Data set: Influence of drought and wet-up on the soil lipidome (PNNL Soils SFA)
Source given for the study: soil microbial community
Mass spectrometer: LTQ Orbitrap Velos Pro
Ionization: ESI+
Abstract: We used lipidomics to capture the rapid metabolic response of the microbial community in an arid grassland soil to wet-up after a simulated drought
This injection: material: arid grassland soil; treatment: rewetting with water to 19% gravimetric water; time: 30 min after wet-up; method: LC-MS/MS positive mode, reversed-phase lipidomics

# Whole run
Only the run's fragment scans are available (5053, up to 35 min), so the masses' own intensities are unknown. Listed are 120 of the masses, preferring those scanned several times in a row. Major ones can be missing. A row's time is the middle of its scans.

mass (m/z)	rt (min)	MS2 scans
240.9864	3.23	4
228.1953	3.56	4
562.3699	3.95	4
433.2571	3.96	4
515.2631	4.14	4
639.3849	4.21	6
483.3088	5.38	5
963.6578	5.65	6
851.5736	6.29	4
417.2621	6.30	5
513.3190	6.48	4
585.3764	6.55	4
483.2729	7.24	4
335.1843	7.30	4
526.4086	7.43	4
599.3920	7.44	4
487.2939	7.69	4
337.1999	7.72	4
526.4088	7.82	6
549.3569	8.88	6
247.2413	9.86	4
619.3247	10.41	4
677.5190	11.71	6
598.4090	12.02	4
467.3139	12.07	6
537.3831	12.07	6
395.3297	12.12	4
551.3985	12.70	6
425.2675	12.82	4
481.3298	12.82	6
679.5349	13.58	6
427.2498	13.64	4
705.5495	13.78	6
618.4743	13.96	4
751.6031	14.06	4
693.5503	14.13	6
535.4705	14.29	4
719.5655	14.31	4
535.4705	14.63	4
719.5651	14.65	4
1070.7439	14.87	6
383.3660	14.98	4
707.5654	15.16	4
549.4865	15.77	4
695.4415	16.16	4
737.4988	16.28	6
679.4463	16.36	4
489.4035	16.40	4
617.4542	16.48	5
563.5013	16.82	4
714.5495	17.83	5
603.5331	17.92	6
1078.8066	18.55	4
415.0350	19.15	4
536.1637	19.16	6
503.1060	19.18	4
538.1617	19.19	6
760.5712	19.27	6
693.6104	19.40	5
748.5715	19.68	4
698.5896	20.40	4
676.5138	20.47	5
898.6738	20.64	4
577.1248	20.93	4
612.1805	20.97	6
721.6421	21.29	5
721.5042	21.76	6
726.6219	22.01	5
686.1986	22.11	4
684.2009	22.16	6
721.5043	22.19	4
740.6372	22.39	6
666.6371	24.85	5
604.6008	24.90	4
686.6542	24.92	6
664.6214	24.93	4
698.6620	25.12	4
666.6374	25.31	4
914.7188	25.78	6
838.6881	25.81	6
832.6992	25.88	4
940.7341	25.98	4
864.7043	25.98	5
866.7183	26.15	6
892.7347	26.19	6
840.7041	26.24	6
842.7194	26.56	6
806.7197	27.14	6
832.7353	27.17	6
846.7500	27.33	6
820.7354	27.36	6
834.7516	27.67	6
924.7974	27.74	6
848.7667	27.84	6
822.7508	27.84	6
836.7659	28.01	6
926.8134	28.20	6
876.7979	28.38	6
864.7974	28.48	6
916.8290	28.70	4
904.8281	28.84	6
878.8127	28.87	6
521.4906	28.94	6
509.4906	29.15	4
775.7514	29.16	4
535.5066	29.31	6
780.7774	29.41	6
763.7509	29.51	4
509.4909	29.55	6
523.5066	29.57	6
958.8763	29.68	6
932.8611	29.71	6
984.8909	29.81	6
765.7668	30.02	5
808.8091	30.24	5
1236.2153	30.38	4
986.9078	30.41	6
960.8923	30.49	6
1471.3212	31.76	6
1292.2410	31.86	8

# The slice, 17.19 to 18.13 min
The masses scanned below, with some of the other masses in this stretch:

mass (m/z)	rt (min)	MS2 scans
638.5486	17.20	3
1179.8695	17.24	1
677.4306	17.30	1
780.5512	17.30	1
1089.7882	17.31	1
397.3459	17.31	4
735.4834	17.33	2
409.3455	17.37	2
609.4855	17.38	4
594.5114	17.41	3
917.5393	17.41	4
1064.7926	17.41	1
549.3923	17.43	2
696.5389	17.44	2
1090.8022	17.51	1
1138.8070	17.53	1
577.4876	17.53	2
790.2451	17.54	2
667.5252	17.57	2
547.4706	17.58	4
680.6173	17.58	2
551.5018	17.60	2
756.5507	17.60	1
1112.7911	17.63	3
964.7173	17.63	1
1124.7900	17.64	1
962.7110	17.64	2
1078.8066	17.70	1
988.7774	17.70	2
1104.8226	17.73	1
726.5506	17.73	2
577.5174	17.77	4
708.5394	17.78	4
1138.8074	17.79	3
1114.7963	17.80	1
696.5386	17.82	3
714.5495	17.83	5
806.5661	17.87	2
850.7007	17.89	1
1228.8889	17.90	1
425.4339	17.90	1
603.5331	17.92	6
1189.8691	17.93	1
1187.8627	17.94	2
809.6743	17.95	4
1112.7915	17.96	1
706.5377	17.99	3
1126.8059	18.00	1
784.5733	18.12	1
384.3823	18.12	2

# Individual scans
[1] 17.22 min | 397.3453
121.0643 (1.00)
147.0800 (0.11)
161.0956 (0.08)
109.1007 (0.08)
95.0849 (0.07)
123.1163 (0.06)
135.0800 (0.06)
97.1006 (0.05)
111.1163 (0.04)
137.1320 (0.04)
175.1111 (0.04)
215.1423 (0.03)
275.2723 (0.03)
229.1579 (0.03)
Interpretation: Tentative composition C28H45O+. (p = 0.81).
Fragment ions:
  95.0849 = C7H11+
  97.1006 = C7H13+
  109.1007 = C8H13+
  111.1163 = C8H15+
  121.0643 = C8H9O+
  123.1163 = C9H15+
  135.0800 = C9H11O+
  137.1320 = C10H17+
  147.0800 = C10H11O+
  161.0956 = C11H13O+

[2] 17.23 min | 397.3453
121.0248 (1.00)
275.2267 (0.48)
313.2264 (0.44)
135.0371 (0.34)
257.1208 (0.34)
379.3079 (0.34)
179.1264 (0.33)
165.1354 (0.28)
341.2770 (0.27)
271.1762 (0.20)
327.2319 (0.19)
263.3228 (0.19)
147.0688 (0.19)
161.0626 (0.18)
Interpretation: Tentative composition C28H45O+. A better scan would help confirm this. Some main peaks are unassigned, so the spectrum may be mixed.

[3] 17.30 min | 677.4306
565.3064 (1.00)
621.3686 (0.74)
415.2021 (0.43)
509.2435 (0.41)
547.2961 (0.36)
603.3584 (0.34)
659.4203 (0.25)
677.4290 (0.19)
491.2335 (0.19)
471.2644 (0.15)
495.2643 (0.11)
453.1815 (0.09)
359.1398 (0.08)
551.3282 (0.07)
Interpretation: Tentative composition C42H62O5P+. (p = 0.51).
Fragment ions:
  359.1398 = C20H24O4P+
  415.2021 = C24H32O4P+
  453.1815 = C26H30O5P+
  471.2644 = C28H40O4P+
  491.2335 = C30H36O4P+ (loss of C12H26O)
  495.2643 = C30H40O4P+ (loss of C12H22O)
  509.2435 = C30H38O5P+ (loss of C12H24)
  547.2961 = C34H44O4P+ (loss of C8H18O)
  551.3282 = C34H48O4P+ (loss of C8H14O)
  565.3064 = C34H46O5P+ (loss of C8H16)
  603.3584 = C38H52O4P+ (loss of C4H10O)
  621.3686 = C38H54O5P+ (loss of C4H8)
  659.4203 = C42H60O4P+ (loss of H2O)
  677.4290 = precursor

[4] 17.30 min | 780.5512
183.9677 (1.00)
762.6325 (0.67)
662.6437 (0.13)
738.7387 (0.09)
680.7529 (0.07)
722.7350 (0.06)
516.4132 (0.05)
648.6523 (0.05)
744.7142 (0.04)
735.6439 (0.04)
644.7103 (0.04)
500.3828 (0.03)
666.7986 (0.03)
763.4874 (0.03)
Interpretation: Tentative composition C44H79NO8P+. Some main peaks are unassigned, so the spectrum may be mixed.

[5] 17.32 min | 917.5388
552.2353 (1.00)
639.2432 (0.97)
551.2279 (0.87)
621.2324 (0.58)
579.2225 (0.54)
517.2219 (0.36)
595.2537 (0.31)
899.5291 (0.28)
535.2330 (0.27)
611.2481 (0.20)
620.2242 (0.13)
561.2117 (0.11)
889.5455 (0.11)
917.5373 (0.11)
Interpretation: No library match. No formula scored well. Losses from the precursor: H2O to 899.5291, CO to 889.5455.

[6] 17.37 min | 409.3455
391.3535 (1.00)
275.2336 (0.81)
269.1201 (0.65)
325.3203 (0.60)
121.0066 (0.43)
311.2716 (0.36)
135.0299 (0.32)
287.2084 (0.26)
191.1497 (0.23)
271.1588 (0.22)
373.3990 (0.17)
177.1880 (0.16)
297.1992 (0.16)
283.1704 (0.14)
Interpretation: Ion formula C29H45O+; adduct and structure open. A better scan would help confirm this. Some main peaks are unassigned, so the spectrum may be mixed.

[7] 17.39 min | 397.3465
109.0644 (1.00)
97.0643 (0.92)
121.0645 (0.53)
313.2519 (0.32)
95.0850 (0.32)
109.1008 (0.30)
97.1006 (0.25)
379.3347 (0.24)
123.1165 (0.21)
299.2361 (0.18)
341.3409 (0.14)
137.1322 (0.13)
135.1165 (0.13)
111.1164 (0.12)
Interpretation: C28H45O+ fits the precursor's mass; [M+H]+ of C28H44O. Structure not assigned.
Fragment ions:
  95.0850 = C7H11+
  97.0643 = C6H9O+
  97.1006 = C7H13+
  109.0644 = C7H9O+
  109.1008 = C8H13+
  111.1164 = C8H15+
  121.0645 = C8H9O+
  123.1165 = C9H15+
  135.1165 = C10H15+
  137.1322 = C10H17+
  299.2361 = C21H31O+ (loss of C7H14)
  313.2519 = C22H33O+ (loss of C6H12)
  379.3347 = C28H43+ (loss of H2O)

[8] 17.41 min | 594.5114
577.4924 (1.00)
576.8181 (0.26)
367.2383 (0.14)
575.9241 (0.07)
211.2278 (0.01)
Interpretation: Reads as inorganic or metal-containing ion. A better scan would help confirm this. (p = 0.78)

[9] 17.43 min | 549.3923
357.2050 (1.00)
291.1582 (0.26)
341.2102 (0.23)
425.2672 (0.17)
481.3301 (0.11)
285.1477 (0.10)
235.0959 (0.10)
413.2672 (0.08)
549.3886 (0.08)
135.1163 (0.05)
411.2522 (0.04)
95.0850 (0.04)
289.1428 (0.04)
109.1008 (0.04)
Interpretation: Tentative composition C36H53O4+. (p = 0.79). Class: Prenol lipids.
Fragment ions:
  95.0850 = C7H11+
  135.1163 = C10H15+
  235.0959 = C13H15O4+
  285.1477 = C18H21O3+
  291.1582 = C17H23O4+
  341.2102 = C22H29O3+
  357.2050 = C22H29O4+ (loss of C14H24)
  411.2522 = C26H35O4+ (loss of C10H18)
  413.2672 = C26H37O4+ (loss of C10H16)
  425.2672 = C27H37O4+ (loss of C9H16)
  481.3301 = C31H45O4+ (loss of C5H8)
  549.3886 = precursor

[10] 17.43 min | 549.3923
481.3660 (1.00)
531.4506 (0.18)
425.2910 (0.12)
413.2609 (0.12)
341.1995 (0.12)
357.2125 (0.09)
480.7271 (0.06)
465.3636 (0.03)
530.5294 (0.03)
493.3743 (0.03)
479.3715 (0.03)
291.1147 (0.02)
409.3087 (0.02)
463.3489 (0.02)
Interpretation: Tentative composition C36H53O4+. (p = 0.78). Class: Prenol lipids. A better scan would help confirm this.
Fragment ions:
  481.3660 = C32H49O3+ (loss of C4H4O)

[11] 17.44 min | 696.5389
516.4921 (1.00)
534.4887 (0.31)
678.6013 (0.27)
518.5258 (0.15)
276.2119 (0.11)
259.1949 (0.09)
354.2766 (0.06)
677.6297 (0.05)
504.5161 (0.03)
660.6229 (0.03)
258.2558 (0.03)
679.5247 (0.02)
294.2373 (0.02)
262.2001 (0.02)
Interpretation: Ion formula C40H74NO8+; adduct and structure open. A better scan would help confirm this.

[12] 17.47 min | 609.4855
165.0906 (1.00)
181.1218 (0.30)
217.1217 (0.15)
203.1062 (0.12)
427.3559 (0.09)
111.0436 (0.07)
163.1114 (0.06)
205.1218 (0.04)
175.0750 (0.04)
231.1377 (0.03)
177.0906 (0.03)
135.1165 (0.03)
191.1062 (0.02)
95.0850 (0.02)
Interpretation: Tentative composition C40H65O4+. (p = 0.81).
Fragment ions:
  111.0436 = C6H7O2+
  163.1114 = C11H15O+
  165.0906 = C10H13O2+
  181.1218 = C11H17O2+
  203.1062 = C13H15O2+
  205.1218 = C13H17O2+
  217.1217 = C14H17O2+
  427.3559 = C29H47O2+ (loss of C11H18O2)

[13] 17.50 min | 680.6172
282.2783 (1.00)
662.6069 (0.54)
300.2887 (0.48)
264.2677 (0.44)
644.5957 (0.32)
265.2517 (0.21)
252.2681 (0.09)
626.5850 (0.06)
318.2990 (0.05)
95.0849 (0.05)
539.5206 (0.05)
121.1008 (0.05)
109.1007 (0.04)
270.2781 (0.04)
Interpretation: Likely the lipid Cer 42:2;O4 (C42H81NO5, [M+H]+). (p = 0.78).
Fragment ions:
  95.0849 = C7H11+
  109.1007 = C8H13+
  121.1008 = C9H13+
  252.2681 = C17H34N+
  264.2677 = C18H34N+
  265.2517 = C18H33O+
  282.2783 = C18H36NO+
  300.2887 = C18H38NO2+
  318.2990 = C18H40NO3+
  626.5850 = C42H76NO2+ (loss of 3 H2O)
  644.5957 = C42H78NO3+ (loss of 2 H2O)
  662.6069 = C42H80NO4+ (loss of H2O)

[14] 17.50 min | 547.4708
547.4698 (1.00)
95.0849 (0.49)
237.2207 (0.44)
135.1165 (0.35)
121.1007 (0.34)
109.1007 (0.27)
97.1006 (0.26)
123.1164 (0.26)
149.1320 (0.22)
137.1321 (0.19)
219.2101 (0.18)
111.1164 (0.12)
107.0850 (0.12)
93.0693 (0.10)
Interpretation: Ion C35H63O4+, likely [M+H-H2O]+ of C35H64O5; structure open. (p = 0.91).
Fragment ions:
  93.0693 = C7H9+
  95.0849 = C7H11+
  97.1006 = C7H13+
  107.0850 = C8H11+
  109.1007 = C8H13+
  111.1164 = C8H15+
  121.1007 = C9H13+
  123.1164 = C9H15+
  135.1165 = C10H15+
  137.1321 = C10H17+
  149.1320 = C11H17+
  219.2101 = C16H27+
  237.2207 = C16H29O+
  547.4698 = precursor

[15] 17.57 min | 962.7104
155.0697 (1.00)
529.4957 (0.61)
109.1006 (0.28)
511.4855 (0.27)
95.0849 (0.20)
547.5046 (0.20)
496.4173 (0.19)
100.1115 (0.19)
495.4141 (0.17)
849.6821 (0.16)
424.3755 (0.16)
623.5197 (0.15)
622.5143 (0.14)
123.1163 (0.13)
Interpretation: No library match. No formula scored well. Small ions: 155.0697 C8H11O3+, 123.1163 C9H15+, 109.1006 C8H13+, 100.1115 C6H14N+, 95.0849 C7H11+.

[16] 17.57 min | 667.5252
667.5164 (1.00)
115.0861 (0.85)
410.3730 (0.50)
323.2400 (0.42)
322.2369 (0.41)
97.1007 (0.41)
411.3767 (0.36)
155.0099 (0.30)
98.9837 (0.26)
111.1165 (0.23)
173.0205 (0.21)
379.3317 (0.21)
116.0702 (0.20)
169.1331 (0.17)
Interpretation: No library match. No formula scored well. Small ions: 169.1331 C9H17N2O+, 116.0702 C5H10NO2+, 115.0861 C5H11N2O+, 111.1165 C8H15+, 97.1007 C7H13+.

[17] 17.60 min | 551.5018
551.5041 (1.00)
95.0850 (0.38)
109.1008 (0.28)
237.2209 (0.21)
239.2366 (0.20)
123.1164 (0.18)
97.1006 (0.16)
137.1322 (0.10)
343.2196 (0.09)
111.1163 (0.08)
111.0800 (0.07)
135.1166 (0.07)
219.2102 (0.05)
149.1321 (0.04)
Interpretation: Ion formula C35H67O4+; adduct and structure open. (p = 1.00). Class: Glycerolipids.
Fragment ions:
  95.0850 = C7H11+
  97.1006 = C7H13+
  109.1008 = C8H13+
  111.0800 = C7H11O+
  111.1163 = C8H15+
  123.1164 = C9H15+
  135.1166 = C10H15+
  137.1322 = C10H17+
  149.1321 = C11H17+
  219.2102 = C16H27+
  237.2209 = C16H29O+
  239.2366 = C16H31O+
  551.5041 = precursor

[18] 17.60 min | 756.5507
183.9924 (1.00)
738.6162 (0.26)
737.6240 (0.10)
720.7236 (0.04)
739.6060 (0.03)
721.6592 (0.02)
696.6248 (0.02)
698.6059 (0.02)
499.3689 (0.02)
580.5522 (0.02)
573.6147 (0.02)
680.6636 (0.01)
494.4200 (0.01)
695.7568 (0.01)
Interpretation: Ion formula C42H79NO8P+; adduct and structure open. A better scan would help confirm this.

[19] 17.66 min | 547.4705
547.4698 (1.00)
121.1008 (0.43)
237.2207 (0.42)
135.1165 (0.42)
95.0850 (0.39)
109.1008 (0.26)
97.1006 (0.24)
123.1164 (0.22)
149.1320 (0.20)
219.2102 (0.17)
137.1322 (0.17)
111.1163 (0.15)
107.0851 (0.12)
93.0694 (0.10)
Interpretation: Ion formula C35H63O4+; adduct and structure open. (p = 0.97). Class: Glycerolipids.
Fragment ions:
  93.0694 = C7H9+
  95.0850 = C7H11+
  97.1006 = C7H13+
  107.0851 = C8H11+
  109.1008 = C8H13+
  111.1163 = C8H15+
  121.1008 = C9H13+
  123.1164 = C9H15+
  135.1165 = C10H15+
  137.1322 = C10H17+
  149.1320 = C11H17+
  219.2102 = C16H27+
  237.2207 = C16H29O+
  547.4698 = precursor

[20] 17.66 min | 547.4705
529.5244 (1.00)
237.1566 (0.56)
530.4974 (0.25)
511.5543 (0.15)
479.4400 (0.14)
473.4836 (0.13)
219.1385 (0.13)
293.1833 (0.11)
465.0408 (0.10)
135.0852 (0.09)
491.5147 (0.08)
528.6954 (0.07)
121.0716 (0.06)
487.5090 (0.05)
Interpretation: Ion formula C35H63O4+; adduct and structure open. A better scan would help confirm this. Some main peaks are unassigned, so the spectrum may be mixed.

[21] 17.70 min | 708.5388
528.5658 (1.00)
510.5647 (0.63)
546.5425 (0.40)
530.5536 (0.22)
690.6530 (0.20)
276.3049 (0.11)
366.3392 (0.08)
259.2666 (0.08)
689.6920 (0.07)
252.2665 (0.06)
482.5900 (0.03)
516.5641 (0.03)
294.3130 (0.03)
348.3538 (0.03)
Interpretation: Ion formula C41H74NO8+; adduct and structure open. A better scan would help confirm this.

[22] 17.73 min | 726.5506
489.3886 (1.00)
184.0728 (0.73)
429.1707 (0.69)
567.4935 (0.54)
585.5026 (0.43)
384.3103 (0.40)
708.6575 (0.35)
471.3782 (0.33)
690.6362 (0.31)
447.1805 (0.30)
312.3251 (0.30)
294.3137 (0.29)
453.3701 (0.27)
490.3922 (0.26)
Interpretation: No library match. No formula scored well.

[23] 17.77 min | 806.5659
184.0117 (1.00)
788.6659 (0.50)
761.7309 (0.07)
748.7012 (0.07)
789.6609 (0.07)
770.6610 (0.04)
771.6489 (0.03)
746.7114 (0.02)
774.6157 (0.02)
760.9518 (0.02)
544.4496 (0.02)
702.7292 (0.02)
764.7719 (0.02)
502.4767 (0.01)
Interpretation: Tentative composition C46H81NO8P+. A better scan would help confirm this. (p = 0.75)

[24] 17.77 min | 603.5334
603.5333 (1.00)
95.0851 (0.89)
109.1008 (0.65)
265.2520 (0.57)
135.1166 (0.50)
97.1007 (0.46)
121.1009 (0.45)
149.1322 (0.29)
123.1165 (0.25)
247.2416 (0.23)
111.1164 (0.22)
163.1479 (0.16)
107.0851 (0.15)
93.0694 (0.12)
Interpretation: Ion C39H71O4+, likely [M+H-H2O]+ of C39H72O5; structure open. (p = 0.96).
Fragment ions:
  93.0694 = C7H9+
  95.0851 = C7H11+
  97.1007 = C7H13+
  107.0851 = C8H11+
  109.1008 = C8H13+
  111.1164 = C8H15+
  121.1009 = C9H13+
  123.1165 = C9H15+
  135.1166 = C10H15+
  149.1322 = C11H17+
  163.1479 = C12H19+
  247.2416 = C18H31+
  265.2520 = C18H33O+
  603.5333 = precursor

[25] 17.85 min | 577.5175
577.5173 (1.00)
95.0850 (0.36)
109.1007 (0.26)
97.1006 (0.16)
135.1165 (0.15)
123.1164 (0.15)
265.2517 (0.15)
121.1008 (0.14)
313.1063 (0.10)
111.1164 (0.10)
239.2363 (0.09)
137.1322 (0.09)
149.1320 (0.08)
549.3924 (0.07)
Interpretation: Ion formula C37H69O4+; adduct and structure open. (p = 1.00). Class: Glycerolipids.
Fragment ions:
  95.0850 = C7H11+
  97.1006 = C7H13+
  109.1007 = C8H13+
  111.1164 = C8H15+
  121.1008 = C9H13+
  123.1164 = C9H15+
  135.1165 = C10H15+
  137.1322 = C10H17+
  149.1320 = C11H17+
  239.2363 = C16H31O+
  265.2517 = C18H33O+
  577.5173 = precursor

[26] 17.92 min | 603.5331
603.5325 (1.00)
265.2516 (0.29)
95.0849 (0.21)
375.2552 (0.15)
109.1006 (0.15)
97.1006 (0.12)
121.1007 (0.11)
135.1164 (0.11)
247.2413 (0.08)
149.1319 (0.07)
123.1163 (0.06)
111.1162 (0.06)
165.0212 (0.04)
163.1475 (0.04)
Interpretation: Ion C39H71O4+, likely [M+H-H2O]+ of C39H72O5; structure open. (p = 0.94).
Fragment ions:
  95.0849 = C7H11+
  97.1006 = C7H13+
  109.1006 = C8H13+
  111.1162 = C8H15+
  121.1007 = C9H13+
  123.1163 = C9H15+
  135.1164 = C10H15+
  149.1319 = C11H17+
  163.1475 = C12H19+
  247.2413 = C18H31+
  265.2516 = C18H33O+
  603.5325 = precursor

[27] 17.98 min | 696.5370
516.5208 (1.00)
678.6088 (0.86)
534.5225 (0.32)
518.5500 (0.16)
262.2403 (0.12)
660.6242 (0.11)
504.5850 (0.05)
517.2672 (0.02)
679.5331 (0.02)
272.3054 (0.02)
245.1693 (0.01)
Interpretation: Reads as inorganic or metal-containing ion. (p = 0.65)

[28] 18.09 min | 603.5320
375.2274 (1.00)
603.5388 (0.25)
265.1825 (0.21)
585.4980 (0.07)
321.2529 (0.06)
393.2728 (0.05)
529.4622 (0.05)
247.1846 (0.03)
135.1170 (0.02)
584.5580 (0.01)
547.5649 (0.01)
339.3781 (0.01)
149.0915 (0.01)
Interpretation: Tentative composition C39H71O4+. A better scan would help confirm this. Some main peaks are unassigned, so the spectrum may be mixed.

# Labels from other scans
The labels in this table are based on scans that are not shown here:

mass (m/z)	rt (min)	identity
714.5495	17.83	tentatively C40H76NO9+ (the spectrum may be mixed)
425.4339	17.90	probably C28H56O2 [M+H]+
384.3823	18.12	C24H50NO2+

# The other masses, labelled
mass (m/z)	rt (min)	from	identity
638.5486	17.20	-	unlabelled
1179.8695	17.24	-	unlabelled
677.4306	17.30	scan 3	tentatively C42H62O5P+
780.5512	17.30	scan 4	tentatively C44H79NO8P+ (the spectrum may be mixed)
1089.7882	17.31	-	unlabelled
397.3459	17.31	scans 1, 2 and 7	probably C28H44O [M+H]+
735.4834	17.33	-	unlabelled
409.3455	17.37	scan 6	probably C29H45O+ (the spectrum may be mixed)
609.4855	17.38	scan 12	tentatively C40H65O4+
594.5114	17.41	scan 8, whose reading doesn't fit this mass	unlabelled
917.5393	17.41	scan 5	unlabelled
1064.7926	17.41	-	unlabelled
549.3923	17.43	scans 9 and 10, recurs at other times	tentatively C36H53O4+ (perhaps background, or a peak's tail)
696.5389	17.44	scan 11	probably C40H74NO8+
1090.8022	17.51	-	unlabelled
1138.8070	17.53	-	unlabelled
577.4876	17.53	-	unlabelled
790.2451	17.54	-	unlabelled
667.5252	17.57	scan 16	unlabelled
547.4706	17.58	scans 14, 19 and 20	probably C35H64O5 [M+H-H2O]+
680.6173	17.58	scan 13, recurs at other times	likely Cer 42:2;O4, C42H81NO5 [M+H]+ (perhaps background, or a peak's tail)
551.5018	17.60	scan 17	C35H67O4+
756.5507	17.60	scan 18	probably C42H79NO8P+
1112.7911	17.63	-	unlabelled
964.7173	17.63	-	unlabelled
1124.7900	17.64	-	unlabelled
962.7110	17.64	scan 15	unlabelled
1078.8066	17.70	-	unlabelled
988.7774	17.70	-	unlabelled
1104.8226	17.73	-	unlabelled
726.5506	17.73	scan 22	unlabelled
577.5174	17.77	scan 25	C37H69O4+
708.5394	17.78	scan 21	probably C41H74NO8+
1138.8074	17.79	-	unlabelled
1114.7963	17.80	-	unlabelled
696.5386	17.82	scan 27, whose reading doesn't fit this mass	unlabelled
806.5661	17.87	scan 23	tentatively C46H81NO8P+
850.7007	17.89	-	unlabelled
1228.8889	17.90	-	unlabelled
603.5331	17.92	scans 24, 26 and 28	probably C39H72O5 [M+H-H2O]+
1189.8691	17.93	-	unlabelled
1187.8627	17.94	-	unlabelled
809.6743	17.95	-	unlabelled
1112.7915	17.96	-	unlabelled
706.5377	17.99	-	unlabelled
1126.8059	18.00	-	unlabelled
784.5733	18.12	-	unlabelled